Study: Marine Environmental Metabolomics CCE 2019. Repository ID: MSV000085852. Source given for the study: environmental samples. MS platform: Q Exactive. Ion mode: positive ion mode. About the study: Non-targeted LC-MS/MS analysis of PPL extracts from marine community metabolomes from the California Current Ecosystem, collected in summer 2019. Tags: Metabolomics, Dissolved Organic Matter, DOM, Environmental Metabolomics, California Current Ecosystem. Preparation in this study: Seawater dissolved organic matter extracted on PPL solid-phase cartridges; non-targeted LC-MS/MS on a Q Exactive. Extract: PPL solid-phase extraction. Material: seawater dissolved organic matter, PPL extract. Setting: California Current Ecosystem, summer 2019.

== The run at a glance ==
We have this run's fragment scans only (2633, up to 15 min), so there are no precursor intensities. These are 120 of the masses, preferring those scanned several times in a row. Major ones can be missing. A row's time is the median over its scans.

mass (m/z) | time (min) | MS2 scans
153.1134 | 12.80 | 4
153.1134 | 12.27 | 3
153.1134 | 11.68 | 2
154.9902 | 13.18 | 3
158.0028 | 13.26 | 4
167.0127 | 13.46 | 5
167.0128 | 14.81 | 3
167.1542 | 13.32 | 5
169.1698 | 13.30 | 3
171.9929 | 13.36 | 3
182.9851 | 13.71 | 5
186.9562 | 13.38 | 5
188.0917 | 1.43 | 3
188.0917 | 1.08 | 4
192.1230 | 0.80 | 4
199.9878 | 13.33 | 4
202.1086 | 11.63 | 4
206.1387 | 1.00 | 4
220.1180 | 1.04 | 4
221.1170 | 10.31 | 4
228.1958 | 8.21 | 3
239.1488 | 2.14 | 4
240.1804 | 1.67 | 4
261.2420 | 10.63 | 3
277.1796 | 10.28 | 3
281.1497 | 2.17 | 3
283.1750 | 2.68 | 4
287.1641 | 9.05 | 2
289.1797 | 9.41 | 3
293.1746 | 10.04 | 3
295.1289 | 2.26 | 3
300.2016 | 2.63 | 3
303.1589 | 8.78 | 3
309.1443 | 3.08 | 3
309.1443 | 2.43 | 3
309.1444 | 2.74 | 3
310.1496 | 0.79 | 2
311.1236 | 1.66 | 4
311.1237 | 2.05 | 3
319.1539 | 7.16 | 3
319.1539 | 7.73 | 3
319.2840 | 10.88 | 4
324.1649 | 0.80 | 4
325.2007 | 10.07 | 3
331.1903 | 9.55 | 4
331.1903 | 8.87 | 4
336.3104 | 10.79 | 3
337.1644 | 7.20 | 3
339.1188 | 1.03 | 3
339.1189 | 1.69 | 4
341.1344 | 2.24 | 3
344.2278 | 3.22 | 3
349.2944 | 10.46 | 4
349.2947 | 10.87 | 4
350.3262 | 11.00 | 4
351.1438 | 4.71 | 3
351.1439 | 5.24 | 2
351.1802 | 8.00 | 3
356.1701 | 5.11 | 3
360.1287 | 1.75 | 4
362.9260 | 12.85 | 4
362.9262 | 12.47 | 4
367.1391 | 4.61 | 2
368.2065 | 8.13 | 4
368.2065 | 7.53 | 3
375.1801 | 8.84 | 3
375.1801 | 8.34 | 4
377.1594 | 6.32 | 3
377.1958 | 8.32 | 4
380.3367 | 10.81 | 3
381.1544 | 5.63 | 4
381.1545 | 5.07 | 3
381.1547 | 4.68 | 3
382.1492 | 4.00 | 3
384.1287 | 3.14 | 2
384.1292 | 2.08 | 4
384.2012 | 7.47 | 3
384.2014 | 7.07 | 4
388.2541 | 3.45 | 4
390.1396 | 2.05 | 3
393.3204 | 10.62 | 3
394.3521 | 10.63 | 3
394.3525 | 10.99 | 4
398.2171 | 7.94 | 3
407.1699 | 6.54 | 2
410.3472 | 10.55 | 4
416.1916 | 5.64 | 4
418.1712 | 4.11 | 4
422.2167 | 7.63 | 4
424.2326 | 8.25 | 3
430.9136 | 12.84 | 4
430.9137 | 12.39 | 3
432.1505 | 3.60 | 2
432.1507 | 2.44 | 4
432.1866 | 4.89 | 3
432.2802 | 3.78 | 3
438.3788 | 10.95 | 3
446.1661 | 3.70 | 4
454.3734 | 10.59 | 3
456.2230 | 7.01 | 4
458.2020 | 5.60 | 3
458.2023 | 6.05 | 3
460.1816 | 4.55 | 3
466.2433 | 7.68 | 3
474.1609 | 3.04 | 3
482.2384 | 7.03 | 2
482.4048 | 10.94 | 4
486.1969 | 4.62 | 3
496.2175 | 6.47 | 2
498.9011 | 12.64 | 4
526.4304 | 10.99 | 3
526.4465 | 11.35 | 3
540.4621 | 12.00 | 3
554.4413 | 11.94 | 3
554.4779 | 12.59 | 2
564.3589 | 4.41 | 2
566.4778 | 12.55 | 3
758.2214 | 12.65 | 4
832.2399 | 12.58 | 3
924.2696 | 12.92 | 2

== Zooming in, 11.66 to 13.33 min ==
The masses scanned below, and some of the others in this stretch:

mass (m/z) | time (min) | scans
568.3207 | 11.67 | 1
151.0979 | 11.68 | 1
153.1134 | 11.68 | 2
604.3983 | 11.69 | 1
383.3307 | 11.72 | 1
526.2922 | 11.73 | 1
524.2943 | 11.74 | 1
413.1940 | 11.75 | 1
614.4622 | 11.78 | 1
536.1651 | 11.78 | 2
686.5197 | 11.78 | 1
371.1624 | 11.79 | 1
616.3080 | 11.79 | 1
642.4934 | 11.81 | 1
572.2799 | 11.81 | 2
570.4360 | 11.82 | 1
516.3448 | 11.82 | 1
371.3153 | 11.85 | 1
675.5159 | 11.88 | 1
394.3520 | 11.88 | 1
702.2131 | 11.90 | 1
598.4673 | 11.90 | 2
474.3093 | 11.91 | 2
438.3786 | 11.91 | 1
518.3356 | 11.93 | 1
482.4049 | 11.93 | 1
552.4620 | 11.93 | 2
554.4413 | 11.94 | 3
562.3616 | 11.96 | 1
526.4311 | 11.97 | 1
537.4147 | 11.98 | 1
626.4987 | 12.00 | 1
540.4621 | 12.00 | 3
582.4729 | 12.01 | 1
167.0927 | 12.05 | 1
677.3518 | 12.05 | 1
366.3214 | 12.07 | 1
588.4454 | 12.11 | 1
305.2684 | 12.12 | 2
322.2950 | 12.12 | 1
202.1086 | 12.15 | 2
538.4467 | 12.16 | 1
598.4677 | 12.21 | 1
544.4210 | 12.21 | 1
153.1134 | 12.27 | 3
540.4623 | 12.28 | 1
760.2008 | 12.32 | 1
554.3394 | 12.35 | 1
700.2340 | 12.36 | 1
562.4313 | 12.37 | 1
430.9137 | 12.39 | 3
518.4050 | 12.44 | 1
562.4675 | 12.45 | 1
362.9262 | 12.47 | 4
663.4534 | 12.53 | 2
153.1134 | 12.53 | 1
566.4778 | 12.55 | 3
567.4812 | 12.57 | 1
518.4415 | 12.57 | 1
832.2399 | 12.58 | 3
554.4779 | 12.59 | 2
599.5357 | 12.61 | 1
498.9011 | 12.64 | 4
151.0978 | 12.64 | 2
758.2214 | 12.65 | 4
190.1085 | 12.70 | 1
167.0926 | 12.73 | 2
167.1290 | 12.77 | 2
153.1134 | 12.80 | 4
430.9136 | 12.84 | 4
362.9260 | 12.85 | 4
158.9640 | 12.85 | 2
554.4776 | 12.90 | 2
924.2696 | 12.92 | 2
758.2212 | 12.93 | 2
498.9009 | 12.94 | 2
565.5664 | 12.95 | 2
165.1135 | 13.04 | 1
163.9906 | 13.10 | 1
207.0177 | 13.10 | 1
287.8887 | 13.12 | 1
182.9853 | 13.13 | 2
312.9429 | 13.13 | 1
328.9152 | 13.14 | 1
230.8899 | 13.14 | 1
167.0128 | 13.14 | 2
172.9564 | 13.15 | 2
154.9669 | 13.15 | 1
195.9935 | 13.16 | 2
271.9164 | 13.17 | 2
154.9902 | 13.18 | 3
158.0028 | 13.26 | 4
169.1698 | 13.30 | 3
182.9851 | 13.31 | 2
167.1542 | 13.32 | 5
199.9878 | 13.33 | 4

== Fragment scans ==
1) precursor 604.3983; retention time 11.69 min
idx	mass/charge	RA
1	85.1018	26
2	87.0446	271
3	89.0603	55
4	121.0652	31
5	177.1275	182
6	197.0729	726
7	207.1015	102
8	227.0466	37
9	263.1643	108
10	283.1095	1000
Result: Ion formula probably C36H55NNaO5+. Another ion of the same compound would help confirm this.
Peak assignments: m/z 263.1643 C16H23O3+ | m/z 207.1015 C12H15O3+ | m/z 177.1275 C12H17O+ | m/z 87.0446 C4H7O2+

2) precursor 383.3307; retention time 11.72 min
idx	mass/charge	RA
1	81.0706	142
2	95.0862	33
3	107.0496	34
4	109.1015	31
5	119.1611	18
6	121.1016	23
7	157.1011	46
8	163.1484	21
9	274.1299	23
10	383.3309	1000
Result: Likely formula C27H42O ([M+H]+, ion C27H43O+). Likely class: Steroids and steroid derivatives.
Peak assignments: m/z 383.3309 precursor | m/z 163.1484 C12H19+ | m/z 157.1011 C12H13+ | m/z 121.1016 C9H13+ | m/z 109.1015 C8H13+ | m/z 107.0496 C7H7O+ | m/z 95.0862 C7H11+ | m/z 81.0706 C6H9+
Structure candidates for C27H42O [M+H]+, most likely first: 16% 3,5-cholestadien-7-one, CC(C)CCCC(C)C1CCC2C3C(=O)C=C4C=CCCC4(C)C3CCC12C | 8% CC(C)CCCC(C)C1CCC2C3=CC(=O)C45CC4CCC5(C)C3CCC21C | 7% CC(C)CCCC(C)C1CCC2C3=CC=C4CC(=O)CCC4(C)C3CCC21C | 5% CC(C)CCCC(C)C1CCC2C3=CC(=O)C4CC=CCC4(C)C3CCC21C | 4% CC(C)CCCC(C)C1CCC2C3C(C=O)=C4C=CCCC4(C)C3CCC12C | 60% other

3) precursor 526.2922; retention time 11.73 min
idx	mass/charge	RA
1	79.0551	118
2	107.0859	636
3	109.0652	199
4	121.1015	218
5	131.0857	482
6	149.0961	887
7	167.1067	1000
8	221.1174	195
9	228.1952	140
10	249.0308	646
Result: Small ions: 149.0961 C10H13O+, 131.0857 C10H11+, 121.1015 C9H13+, 109.0652 C7H9O+, 107.0859 C8H11+. No formula scored well. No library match.

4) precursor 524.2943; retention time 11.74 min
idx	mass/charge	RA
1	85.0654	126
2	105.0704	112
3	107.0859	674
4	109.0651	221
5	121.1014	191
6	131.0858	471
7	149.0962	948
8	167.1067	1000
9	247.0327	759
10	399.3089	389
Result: Small ions: 149.0962 C10H13O+, 131.0858 C10H11+, 121.1014 C9H13+, 109.0651 C7H9O+, 107.0859 C8H11+, 105.0704 C8H9+, 85.0654 C5H9O+. No formula scored well. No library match.

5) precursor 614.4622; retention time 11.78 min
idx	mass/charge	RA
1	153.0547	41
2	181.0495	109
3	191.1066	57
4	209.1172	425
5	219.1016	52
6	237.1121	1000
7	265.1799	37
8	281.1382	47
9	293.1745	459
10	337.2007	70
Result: Likely formula C34H60O8 ([M+NH4]+, ion C34H64NO8+).
Peak assignments: m/z 237.1121 C13H17O4+ | m/z 219.1016 C13H15O3+ | m/z 209.1172 C12H17O3+ | m/z 191.1066 C12H15O2+ | m/z 181.0495 C9H9O4+ | m/z 153.0547 C8H9O3+

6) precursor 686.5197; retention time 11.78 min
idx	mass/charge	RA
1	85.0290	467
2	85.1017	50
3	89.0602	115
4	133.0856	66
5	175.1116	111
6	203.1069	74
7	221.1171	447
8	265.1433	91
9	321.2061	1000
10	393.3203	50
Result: Small ions: 89.0602 C4H9O2+, 85.0290 C4H5O2+. No formula scored well. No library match.

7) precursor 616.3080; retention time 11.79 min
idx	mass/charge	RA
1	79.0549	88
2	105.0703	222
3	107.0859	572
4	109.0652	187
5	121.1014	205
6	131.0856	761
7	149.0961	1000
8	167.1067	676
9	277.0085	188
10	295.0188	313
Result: Small ions: 149.0961 C10H13O+, 131.0856 C10H11+, 121.1014 C9H13+, 109.0652 C7H9O+, 107.0859 C8H11+, 105.0703 C8H9+, 79.0549 C6H7+. No formula scored well. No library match.

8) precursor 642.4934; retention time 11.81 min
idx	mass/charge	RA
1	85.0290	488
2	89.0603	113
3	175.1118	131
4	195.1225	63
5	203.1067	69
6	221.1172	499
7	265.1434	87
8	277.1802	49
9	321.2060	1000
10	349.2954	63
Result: Likely formula C36H64O8 ([M+NH4]+, ion C36H68NO8+).
Peak assignments: m/z 349.2954 C19H41O5+ | m/z 277.1802 C17H25O3+ | m/z 265.1434 C15H21O4+ | m/z 221.1172 C13H17O3+ | m/z 203.1067 C13H15O2+ | m/z 195.1225 C8H19O5+ | m/z 175.1118 C12H15O+ | m/z 85.0290 C4H5O2+

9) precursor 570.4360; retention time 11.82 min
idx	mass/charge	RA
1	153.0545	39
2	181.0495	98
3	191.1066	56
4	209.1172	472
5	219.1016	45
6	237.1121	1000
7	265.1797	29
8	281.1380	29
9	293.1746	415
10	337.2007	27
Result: Ion formula probably C32H60NO7+. Another ion of the same compound would help confirm this.
Peak assignments: m/z 237.1121 C13H17O4+ | m/z 219.1016 C13H15O3+ | m/z 209.1172 C12H17O3+ | m/z 191.1066 C12H15O2+ | m/z 181.0495 C9H9O4+

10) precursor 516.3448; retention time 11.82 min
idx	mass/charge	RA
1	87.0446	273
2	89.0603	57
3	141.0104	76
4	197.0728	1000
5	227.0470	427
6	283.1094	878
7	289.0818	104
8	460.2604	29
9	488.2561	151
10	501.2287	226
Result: Ion formula probably C28H51ClNO5+.
Peak assignments: m/z 227.0470 C11H12ClO3+ | m/z 197.0728 C11H14ClO+ | m/z 141.0104 C7H6ClO+ | m/z 87.0446 C4H7O2+
Structure candidates for C28H47ClO5 [M+NH4]+, most likely first: 12% CCCCCCCCCCCOCCOCCOC(=O)CCc1cc(Cl)c(O)c(C(C)(C)C)c1 (in silico) | 88% other

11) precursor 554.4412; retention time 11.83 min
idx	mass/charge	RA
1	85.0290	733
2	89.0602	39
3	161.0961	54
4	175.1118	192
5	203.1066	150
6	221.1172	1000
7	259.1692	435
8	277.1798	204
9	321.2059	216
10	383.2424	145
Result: Likely formula C32H56O6 ([M+NH4]+, ion C32H60NO6+).
Peak assignments: m/z 277.1798 C17H25O3+ | m/z 259.1692 C17H23O2+ | m/z 221.1172 C13H17O3+ | m/z 203.1066 C13H15O2+ | m/z 175.1118 C12H15O+ | m/z 161.0961 C11H13O+ | m/z 85.0290 C4H5O2+

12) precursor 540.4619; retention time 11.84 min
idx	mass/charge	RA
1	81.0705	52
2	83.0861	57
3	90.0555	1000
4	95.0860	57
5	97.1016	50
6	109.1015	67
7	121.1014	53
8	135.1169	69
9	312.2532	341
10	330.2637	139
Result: Likely formula C32H61NO5 ([M+H]+, ion C32H62NO5+). Likely class: Carboxylic acids and derivatives.
Peak assignments: m/z 135.1169 C10H15+ | m/z 121.1014 C9H13+ | m/z 109.1015 C8H13+ | m/z 97.1016 C7H13+ | m/z 95.0860 C7H11+ | m/z 90.0555 C3H8NO2+ | m/z 83.0861 C6H11+ | m/z 81.0705 C6H9+

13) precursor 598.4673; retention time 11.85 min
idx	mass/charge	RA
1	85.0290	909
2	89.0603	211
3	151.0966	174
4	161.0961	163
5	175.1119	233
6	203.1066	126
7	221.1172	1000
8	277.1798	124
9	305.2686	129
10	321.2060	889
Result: Likely formula C34H60O7 ([M+NH4]+, ion C34H64NO7+).
Peak assignments: m/z 277.1798 C17H25O3+ | m/z 221.1172 C13H17O3+ | m/z 203.1066 C13H15O2+ | m/z 175.1119 C12H15O+ | m/z 161.0961 C11H13O+ | m/z 151.0966 C6H15O4+ | m/z 85.0290 C4H5O2+

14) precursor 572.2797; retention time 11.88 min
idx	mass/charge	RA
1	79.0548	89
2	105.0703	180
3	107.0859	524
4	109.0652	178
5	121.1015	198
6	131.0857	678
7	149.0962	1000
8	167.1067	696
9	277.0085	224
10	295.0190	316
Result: Small ions: 149.0962 C10H13O+, 131.0857 C10H11+, 121.1015 C9H13+, 109.0652 C7H9O+, 107.0859 C8H11+, 105.0703 C8H9+, 79.0548 C6H7+. No formula scored well. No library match.

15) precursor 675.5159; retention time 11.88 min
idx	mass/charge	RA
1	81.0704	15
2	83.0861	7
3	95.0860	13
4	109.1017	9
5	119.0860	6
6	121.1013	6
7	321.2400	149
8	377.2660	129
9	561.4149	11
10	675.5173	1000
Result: The ion is C39H72NaO7+.

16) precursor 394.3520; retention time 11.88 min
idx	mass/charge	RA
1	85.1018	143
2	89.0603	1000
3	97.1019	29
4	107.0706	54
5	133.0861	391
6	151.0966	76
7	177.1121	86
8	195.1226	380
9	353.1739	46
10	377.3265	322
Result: Likely formula C21H44O5 ([M+NH4]+, ion C21H48NO5+). Likely class: Organooxygen compounds.
Peak assignments: m/z 377.3265 C21H45O5+ (NH3 lost) | m/z 195.1226 C8H19O5+ | m/z 151.0966 C6H15O4+ | m/z 107.0706 C4H11O3+ | m/z 85.1018 C6H13+
Structure candidates for C21H44O5 [M+NH4]+, most likely first: 13% 2-[2-[2-(2-tridecoxyethoxy)ethoxy]ethoxy]ethanol, CCCCCCCCCCCCCOCCOCCOCCOCCO | 6% 2-[2-[2-(2-tridecan-7-yloxyethoxy)ethoxy]ethoxy]ethanol, CCCCCCC(CCCCCC)OCCOCCOCCOCCO | 4% CCCCCCCCCCCC(C)OCCOCCOCCOCCO (in silico) | 77% other

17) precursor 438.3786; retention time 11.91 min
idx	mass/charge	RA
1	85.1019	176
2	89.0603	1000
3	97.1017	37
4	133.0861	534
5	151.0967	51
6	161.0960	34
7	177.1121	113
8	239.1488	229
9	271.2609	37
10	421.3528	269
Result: Likely formula C23H48O6 ([M+NH4]+, ion C23H52NO6+). Likely class: Organooxygen compounds.
Peak assignments: m/z 421.3528 C23H49O6+ (NH3 lost) | m/z 239.1488 C10H23O6+ | m/z 151.0967 C6H15O4+ | m/z 85.1019 C6H13+

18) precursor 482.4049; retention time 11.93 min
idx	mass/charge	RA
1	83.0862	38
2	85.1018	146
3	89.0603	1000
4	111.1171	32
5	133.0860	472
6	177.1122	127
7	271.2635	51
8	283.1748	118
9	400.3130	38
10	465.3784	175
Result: Likely formula C25H52O7 ([M+NH4]+, ion C25H56NO7+). Likely class: Organooxygen compounds.
Peak assignments: m/z 85.1018 C6H13+

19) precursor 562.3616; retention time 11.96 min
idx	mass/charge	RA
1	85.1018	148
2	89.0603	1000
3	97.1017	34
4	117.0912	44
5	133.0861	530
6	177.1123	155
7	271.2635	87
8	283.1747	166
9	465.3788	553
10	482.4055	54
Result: Likely formula C25H52O10S ([M+NH4]+, ion C25H56NO10S+).
Peak assignments: m/z 465.3788 C25H53O7+ (H3NO3S lost) | m/z 271.2635 C17H35O2+ | m/z 177.1123 C8H17O4+ | m/z 133.0861 C6H13O3+ | m/z 117.0912 C6H13O2+ | m/z 89.0603 C4H9O2+ | m/z 85.1018 C6H13+
Structure candidates for C25H52O10S [M+NH4]+, most likely first: 47% CCCCCCCCCCCCCOCCOCCOCCOCCOCCOCCOS(=O)(=O)O | 53% other

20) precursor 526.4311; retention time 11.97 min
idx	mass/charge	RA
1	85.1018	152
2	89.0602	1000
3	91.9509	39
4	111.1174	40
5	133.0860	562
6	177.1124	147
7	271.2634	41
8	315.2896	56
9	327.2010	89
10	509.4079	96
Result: Likely formula C27H56O8 ([M+NH4]+, ion C27H60NO8+). Likely class: Organooxygen compounds.
Peak assignments: m/z 509.4079 C27H57O8+ (NH3 lost) | m/z 271.2634 C17H35O2+ | m/z 111.1174 C8H15+ | m/z 85.1018 C6H13+
Structure candidates for C27H56O8 [M+NH4]+, most likely first: 19% CCCCCCCCCCCCCOCCOCCOCCOCCOCCOCCOCCO | 10% CCCCCCCCCCCC(C)OCCOCCOCCOCCOCCOCCOCCO (in silico) | 71% other

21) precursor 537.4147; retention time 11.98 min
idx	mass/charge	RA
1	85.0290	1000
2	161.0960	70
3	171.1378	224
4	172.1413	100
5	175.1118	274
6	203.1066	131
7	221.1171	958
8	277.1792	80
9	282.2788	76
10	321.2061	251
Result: Comes out with scan 11, and the two masses fit one molecule, C32H56O6, as [M+NH4]+ there and [M+H]+ here. That would make the ion C32H57O6+.
Peak assignments: m/z 321.2061 C19H29O4+ | m/z 221.1171 C13H17O3+ | m/z 203.1066 C13H15O2+ | m/z 175.1118 C12H15O+ | m/z 171.1378 C10H19O2+ | m/z 161.0960 C11H13O+ | m/z 85.0290 C4H5O2+

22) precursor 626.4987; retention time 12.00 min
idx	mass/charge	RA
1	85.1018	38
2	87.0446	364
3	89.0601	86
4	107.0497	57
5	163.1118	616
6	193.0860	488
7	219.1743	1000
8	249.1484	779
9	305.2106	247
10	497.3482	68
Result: Likely formula C36H64O7 ([M+NH4]+, ion C36H68NO7+). Likely class: Fatty Acyls.
Peak assignments: m/z 497.3482 C28H49O7+ | m/z 249.1484 C15H21O3+ | m/z 219.1743 C15H23O+ | m/z 193.0860 C11H13O3+ | m/z 163.1118 C11H15O+ | m/z 107.0497 C7H7O+ | m/z 87.0446 C4H7O2+
Structure candidates for C36H64O7 [M+NH4]+, most likely first: 15% CCCCCCCCCCCOCCOCCOCCOCCOC(=O)CCc1cc(C(C)(C)C)c(O)c(C(C)(C)C)c1 (in silico) | 85% other

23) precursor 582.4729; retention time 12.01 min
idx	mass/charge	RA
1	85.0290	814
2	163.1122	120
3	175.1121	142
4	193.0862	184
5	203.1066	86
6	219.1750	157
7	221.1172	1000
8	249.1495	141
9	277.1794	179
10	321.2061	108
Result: Likely formula C34H60O6 ([M+NH4]+, ion C34H64NO6+). Likely class: Fatty Acyls. This scan alone may not settle the call.
Peak assignments: m/z 249.1495 C15H21O3+ | m/z 221.1172 C13H17O3+ | m/z 219.1750 C15H23O+ | m/z 203.1066 C13H15O2+ | m/z 193.0862 C11H13O3+ | m/z 175.1121 C12H15O+ | m/z 163.1122 C11H15O+ | m/z 85.0290 C4H5O2+
Structure candidates for C34H60O6 [M+NH4]+, most likely first: 12% CCCCCCCCCCCOCCOCCOCCOC(=O)CCc1cc(C(C)(C)C)c(O)c(C(C)(C)C)c1 (in silico) | 88% other

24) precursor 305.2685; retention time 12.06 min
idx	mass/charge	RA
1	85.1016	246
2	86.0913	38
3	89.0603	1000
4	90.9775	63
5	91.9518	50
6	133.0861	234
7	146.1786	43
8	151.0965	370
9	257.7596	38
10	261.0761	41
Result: [M+H]+ of C17H36O4; a weak lead is 2-[2-(2-undecoxyethoxy)ethoxy]ethanol, CCCCCCCCCCCOCCOCCOCCO or something close to it.
Peak assignments: m/z 151.0965 C6H15O4+ | m/z 85.1016 C6H13+
Structure candidates for C17H36O4 [M+H]+, most likely first: 41% 2-[2-(2-undecoxyethoxy)ethoxy]ethanol, CCCCCCCCCCCOCCOCCOCCO | 4% 2-[2-[2-(8-methyldecoxy)ethoxy]ethoxy]ethanol, CCC(C)CCCCCCCOCCOCCOCCO | 3% 2-[2-[2-(2-methyldecoxy)ethoxy]ethoxy]ethanol, CCCCCCCCC(C)COCCOCCOCCO | 52% other

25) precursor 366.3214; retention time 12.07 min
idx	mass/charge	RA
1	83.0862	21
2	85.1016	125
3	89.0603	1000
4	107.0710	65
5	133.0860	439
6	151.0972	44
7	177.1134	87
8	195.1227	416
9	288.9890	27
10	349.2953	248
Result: Likely formula C19H40O5 ([M+NH4]+, ion C19H44NO5+). Likely class: Organooxygen compounds.
Peak assignments: m/z 349.2953 C19H41O5+ (NH3 lost) | m/z 195.1227 C8H19O5+ | m/z 151.0972 C6H15O4+ | m/z 107.0710 C4H11O3+ | m/z 85.1016 C6H13+
Structure candidates for C19H40O5 [M+NH4]+, most likely first: 49% 2-[2-[2-(2-undecoxyethoxy)ethoxy]ethoxy]ethanol, CCCCCCCCCCCOCCOCCOCCOCCO | 51% other

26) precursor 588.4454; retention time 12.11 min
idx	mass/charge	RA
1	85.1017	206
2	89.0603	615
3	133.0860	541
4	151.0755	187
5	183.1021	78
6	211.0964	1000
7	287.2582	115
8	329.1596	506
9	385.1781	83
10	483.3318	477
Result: Ion formula probably C32H62NO8+. The call may need more than this one scan.
Peak assignments: m/z 287.2582 C17H35O3+ | m/z 211.0964 C11H15O4+ | m/z 183.1021 C10H15O3+ | m/z 151.0755 C9H11O2+ | m/z 85.1017 C6H13+

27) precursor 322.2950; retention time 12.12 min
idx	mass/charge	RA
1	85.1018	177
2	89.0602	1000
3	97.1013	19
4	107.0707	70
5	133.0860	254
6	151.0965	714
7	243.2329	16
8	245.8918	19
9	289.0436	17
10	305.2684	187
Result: [M+NH4]+ of C17H36O4; a weak lead is 2-[2-(2-undecoxyethoxy)ethoxy]ethanol, CCCCCCCCCCCOCCOCCOCCO or something close to it. Likely class: Organooxygen compounds.
Peak assignments: m/z 151.0965 C6H15O4+ | m/z 107.0707 C4H11O3+ | m/z 85.1018 C6H13+

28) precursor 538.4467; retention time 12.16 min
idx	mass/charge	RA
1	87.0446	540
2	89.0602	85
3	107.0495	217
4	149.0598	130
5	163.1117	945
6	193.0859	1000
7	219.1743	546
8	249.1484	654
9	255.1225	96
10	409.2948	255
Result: Likely formula C32H56O5 ([M+NH4]+, ion C32H60NO5+). Likely class: Fatty Acyls.
Peak assignments: m/z 249.1484 C15H21O3+ | m/z 219.1743 C15H23O+ | m/z 193.0859 C11H13O3+ | m/z 163.1117 C11H15O+ | m/z 149.0598 C9H9O2+ | m/z 107.0495 C7H7O+ | m/z 87.0446 C4H7O2+
Structure candidates for C32H56O5 [M+NH4]+, most likely first: 17% CCCCCCCCCCCOCCOCCOC(=O)CCc1cc(C(C)(C)C)c(O)c(C(C)(C)C)c1 (in silico) | 83% other

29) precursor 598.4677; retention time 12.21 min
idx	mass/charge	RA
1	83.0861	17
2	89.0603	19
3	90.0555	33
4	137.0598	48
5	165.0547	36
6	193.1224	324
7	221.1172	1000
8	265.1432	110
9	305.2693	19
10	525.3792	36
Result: Ion formula probably C34H64NO7+.
Peak assignments: m/z 221.1172 C13H17O3+ | m/z 193.1224 C12H17O2+ | m/z 137.0598 C8H9O2+

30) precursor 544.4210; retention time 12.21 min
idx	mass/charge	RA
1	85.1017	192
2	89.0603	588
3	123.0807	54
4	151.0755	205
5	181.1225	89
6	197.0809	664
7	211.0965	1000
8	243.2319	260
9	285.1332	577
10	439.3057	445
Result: Ion formula probably C30H58NO7+.
Peak assignments: m/z 285.1332 C14H21O6+ | m/z 243.2319 C15H31O2+ | m/z 211.0965 C11H15O4+ | m/z 197.0809 C10H13O4+ | m/z 181.1225 C11H17O2+ | m/z 151.0755 C9H11O2+ | m/z 123.0807 C8H11O+ | m/z 85.1017 C6H13+

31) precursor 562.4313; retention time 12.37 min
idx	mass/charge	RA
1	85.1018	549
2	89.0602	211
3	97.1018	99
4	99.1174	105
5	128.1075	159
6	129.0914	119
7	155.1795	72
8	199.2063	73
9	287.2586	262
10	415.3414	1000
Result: Likely formula C30H56O8 ([M+NH4]+, ion C30H60NO8+).
Peak assignments: m/z 287.2586 C17H35O3+ | m/z 199.2063 C13H27O+ | m/z 155.1795 C11H23+ | m/z 129.0914 C7H13O2+ | m/z 99.1174 C7H15+ | m/z 97.1018 C7H13+ | m/z 85.1018 C6H13+

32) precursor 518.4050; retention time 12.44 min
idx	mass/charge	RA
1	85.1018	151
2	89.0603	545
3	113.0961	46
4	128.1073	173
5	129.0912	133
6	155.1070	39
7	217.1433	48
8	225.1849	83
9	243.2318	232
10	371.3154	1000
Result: Likely formula C28H52O7 ([M+NH4]+, ion C28H56NO7+).
Peak assignments: m/z 243.2318 C15H31O2+ | m/z 225.1849 C14H25O2+ | m/z 217.1433 C11H21O4+ | m/z 129.0912 C7H13O2+ | m/z 113.0961 C7H13O+ | m/z 85.1018 C6H13+

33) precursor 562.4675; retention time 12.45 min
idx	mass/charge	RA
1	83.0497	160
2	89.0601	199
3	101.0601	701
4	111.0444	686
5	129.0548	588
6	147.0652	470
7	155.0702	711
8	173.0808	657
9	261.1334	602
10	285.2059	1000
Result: Small ions: 129.0548 C6H9O3+, 111.0444 C6H7O2+, 101.0601 C5H9O2+, 89.0601 C4H9O2+, 83.0497 C5H7O+. No formula scored well. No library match.

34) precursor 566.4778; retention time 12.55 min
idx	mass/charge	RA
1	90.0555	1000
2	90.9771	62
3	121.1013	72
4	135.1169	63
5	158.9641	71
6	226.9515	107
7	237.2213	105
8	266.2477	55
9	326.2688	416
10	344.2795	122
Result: Likely formula C34H63NO5 ([M+H]+, ion C34H64NO5+). Likely class: Carboxylic acids and derivatives.
Peak assignments: m/z 237.2213 C16H29O+ | m/z 135.1169 C10H15+ | m/z 121.1013 C9H13+ | m/z 90.0555 C3H8NO2+
Structure candidates for C34H63NO5 [M+H]+, most likely first: 14% COC(=O)CNC(=O)CC(CCCCCCCCCCC(C)C)OC(=O)CCC=CCCCCCCCC(C)C (in silico) | 86% other

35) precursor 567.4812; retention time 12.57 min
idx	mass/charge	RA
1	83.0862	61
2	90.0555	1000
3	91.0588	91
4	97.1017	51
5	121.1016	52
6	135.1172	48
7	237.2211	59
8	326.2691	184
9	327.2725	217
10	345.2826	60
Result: Likely formula C34H63NO5 ([M+H]+, ion C34H64NO5+). What was isolated is the M+1 isotope of that ion.

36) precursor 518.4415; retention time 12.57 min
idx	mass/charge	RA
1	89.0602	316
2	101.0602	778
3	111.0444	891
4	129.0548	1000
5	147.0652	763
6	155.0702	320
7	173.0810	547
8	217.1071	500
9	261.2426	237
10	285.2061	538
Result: Likely formula C29H56O6 ([M+NH4]+, ion C29H60NO6+).
Peak assignments: m/z 261.2426 C15H33O3+ | m/z 217.1071 C10H17O5+ | m/z 173.0810 C8H13O4+ | m/z 155.0702 C8H11O3+ | m/z 147.0652 C6H11O4+ | m/z 129.0548 C6H9O3+ | m/z 111.0444 C6H7O2+ | m/z 101.0602 C5H9O2+

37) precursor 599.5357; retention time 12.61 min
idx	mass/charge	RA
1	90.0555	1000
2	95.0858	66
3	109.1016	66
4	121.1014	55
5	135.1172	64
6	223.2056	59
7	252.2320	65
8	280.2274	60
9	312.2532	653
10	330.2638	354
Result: [M+NH4]+ of C35H67NO5; a weak lead is 2-(8-octadecanoyloxypentadecanoylamino)acetic acid, CCCCCCCCCCCCCCCCCC(=O)OC(CCCCCCC)CCCCCCC(=O)NCC(=O)O or something close to it.

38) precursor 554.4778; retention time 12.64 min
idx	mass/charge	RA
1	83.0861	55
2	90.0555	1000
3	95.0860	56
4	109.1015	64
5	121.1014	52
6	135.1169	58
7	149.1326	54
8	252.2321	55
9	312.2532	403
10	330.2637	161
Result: Likely formula C33H63NO5 ([M+H]+, ion C33H64NO5+). Likely class: Carboxylic acids and derivatives.
Peak assignments: m/z 252.2321 C16H30NO+ | m/z 149.1326 C11H17+ | m/z 135.1169 C10H15+ | m/z 121.1014 C9H13+ | m/z 109.1015 C8H13+ | m/z 95.0860 C7H11+ | m/z 90.0555 C3H8NO2+ | m/z 83.0861 C6H11+
Structure candidates for C33H63NO5 [M+H]+, most likely first: 21% COC(=O)CNC(=O)CC(CCCCCCCCCC(C)C)OC(=O)CCCCCCCCCCCC(C)C (in silico) | 79% other

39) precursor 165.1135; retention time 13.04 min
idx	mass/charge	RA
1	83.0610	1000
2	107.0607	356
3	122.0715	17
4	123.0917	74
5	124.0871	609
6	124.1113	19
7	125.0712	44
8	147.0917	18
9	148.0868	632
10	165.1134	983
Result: The ion is C8H13N4+.
Peak assignments: m/z 165.1134 precursor | m/z 148.0868 C8H10N3+ (NH3 lost) | m/z 124.0871 C6H10N3+ (C2H3N lost) | m/z 123.0917 C7H11N2+ (CH2N2 lost) | m/z 107.0607 C6H7N2+ (C2H6N2 lost) | m/z 83.0610 C4H7N2+ (C4H6N2 lost)

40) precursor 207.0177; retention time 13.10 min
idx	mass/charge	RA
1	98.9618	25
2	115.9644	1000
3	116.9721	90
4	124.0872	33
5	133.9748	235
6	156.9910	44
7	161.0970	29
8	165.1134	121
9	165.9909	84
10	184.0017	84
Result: Reads as inorganic or metal-containing ion. This scan alone may not settle the call.

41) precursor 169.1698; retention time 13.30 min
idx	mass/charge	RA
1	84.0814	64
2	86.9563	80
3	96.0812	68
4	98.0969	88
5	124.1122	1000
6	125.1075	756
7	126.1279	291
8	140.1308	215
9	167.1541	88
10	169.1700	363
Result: Likely formula C10H20N2 ([M+H]+, ion C10H21N2+).
Peak assignments: m/z 169.1700 precursor | m/z 126.1279 C8H16N+ (C2H5N lost) | m/z 125.1075 C7H13N2+ (C3H8 lost) | m/z 124.1122 C8H14N+ (C2H7N lost) | m/z 98.0969 C6H12N+ (C4H9N lost) | m/z 96.0812 C6H10N+ (C4H11N lost) | m/z 84.0814 C5H10N+ (C5H11N lost)

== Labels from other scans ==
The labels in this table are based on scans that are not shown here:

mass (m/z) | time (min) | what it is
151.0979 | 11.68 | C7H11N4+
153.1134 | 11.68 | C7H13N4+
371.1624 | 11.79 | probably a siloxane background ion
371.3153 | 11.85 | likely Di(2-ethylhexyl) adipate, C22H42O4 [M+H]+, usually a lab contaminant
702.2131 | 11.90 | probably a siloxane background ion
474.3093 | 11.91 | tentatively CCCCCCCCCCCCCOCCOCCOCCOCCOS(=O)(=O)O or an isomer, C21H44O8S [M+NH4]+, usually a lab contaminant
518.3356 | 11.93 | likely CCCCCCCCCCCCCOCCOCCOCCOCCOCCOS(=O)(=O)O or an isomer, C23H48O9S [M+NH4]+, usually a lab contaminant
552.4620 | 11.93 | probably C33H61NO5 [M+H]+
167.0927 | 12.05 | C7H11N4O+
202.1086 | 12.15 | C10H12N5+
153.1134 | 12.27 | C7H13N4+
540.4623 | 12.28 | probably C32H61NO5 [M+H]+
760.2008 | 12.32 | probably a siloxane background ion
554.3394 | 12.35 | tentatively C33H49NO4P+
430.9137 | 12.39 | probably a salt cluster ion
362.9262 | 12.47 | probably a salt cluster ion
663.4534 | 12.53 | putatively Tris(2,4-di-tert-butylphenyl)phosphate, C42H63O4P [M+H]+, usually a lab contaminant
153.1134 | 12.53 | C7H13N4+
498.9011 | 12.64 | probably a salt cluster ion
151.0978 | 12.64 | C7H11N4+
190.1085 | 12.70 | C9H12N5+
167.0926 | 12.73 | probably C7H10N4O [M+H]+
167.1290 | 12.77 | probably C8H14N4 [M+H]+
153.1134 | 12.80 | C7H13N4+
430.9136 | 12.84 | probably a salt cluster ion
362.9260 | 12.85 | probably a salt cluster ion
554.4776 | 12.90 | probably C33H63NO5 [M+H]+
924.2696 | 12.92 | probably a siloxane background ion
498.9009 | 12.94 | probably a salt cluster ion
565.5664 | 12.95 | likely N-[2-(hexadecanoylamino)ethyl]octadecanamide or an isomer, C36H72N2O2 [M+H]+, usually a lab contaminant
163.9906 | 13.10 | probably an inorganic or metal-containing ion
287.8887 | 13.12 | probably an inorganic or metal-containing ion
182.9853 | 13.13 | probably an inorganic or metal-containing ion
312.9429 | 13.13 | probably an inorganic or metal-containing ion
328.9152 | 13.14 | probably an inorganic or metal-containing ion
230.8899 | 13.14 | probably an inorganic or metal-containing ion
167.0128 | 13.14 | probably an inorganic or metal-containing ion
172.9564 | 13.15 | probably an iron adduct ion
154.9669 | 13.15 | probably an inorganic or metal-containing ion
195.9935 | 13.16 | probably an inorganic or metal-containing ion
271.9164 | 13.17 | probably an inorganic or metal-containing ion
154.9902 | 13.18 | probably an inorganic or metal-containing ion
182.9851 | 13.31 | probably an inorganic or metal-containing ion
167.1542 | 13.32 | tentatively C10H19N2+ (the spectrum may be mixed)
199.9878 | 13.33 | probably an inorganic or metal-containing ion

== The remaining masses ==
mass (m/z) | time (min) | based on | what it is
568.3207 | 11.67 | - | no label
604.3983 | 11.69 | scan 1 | tentatively C36H55NNaO5+
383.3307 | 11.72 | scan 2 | probably C27H42O [M+H]+
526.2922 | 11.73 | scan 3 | no label
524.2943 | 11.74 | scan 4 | no label
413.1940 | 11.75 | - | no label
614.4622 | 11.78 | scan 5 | probably C34H60O8 [M+NH4]+
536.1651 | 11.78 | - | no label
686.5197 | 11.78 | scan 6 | no label
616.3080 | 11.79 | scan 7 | no label
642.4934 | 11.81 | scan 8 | probably C36H64O8 [M+NH4]+
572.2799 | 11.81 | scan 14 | no label
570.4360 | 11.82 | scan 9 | tentatively C32H60NO7+
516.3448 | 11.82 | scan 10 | tentatively C28H51ClNO5+
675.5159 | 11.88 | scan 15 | probably C39H72NaO7+
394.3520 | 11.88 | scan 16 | probably C21H44O5 [M+NH4]+
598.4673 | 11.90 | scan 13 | probably C34H60O7 [M+NH4]+
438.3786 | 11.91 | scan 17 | probably C23H48O6 [M+NH4]+
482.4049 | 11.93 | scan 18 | probably C25H52O7 [M+NH4]+
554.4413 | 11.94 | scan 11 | probably C32H56O6 [M+NH4]+
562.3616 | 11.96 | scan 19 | probably C25H52O10S [M+NH4]+
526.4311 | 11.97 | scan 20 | probably C27H56O8 [M+NH4]+
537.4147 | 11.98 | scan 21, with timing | probably [M+H]+ of the molecule that gives 554.4413 (C32H56O6)
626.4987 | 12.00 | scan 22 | probably C36H64O7 [M+NH4]+
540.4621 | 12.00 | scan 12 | probably C32H61NO5 [M+H]+
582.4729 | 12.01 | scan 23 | probably C34H60O6 [M+NH4]+
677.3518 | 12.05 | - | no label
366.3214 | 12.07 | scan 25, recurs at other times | probably C19H40O5 [M+NH4]+ (perhaps background, or a peak's tail)
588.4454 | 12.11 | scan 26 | tentatively C32H62NO8+
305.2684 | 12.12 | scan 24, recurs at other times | tentatively 2-[2-(2-undecoxyethoxy)ethoxy]ethanol or an isomer, C17H36O4 [M+H]+, usually a lab contaminant (perhaps background, or a peak's tail)
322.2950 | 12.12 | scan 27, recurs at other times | tentatively 2-[2-(2-undecoxyethoxy)ethoxy]ethanol or an isomer, C17H36O4 [M+NH4]+, usually a lab contaminant (perhaps background, or a peak's tail)
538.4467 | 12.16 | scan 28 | probably C32H56O5 [M+NH4]+
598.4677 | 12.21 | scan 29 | tentatively C34H64NO7+
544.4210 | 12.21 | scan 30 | tentatively C30H58NO7+
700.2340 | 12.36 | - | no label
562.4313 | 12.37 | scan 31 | probably C30H56O8 [M+NH4]+
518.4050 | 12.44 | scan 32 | probably C28H52O7 [M+NH4]+
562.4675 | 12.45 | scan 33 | no label
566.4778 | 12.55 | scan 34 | probably C34H63NO5 [M+H]+
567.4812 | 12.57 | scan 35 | perhaps an isotope peak of C34H64NO5+
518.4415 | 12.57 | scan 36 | probably C29H56O6 [M+NH4]+
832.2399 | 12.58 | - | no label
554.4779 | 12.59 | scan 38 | probably C33H63NO5 [M+H]+
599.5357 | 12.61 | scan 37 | tentatively 2-(8-octadecanoyloxypentadecanoylamino)acetic acid or an isomer, C35H67NO5 [M+NH4]+
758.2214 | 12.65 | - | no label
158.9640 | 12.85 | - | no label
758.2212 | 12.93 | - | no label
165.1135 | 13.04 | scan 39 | C8H13N4+
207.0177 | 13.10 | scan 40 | probably an inorganic or metal-containing ion
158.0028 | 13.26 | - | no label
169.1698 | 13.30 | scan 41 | probably C10H20N2 [M+H]+

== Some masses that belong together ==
- At 11.94 min, 2 masses probably come from one molecule, C32H56O6: 554.4413 [M+NH4]+ and 537.4147 [M+H]+.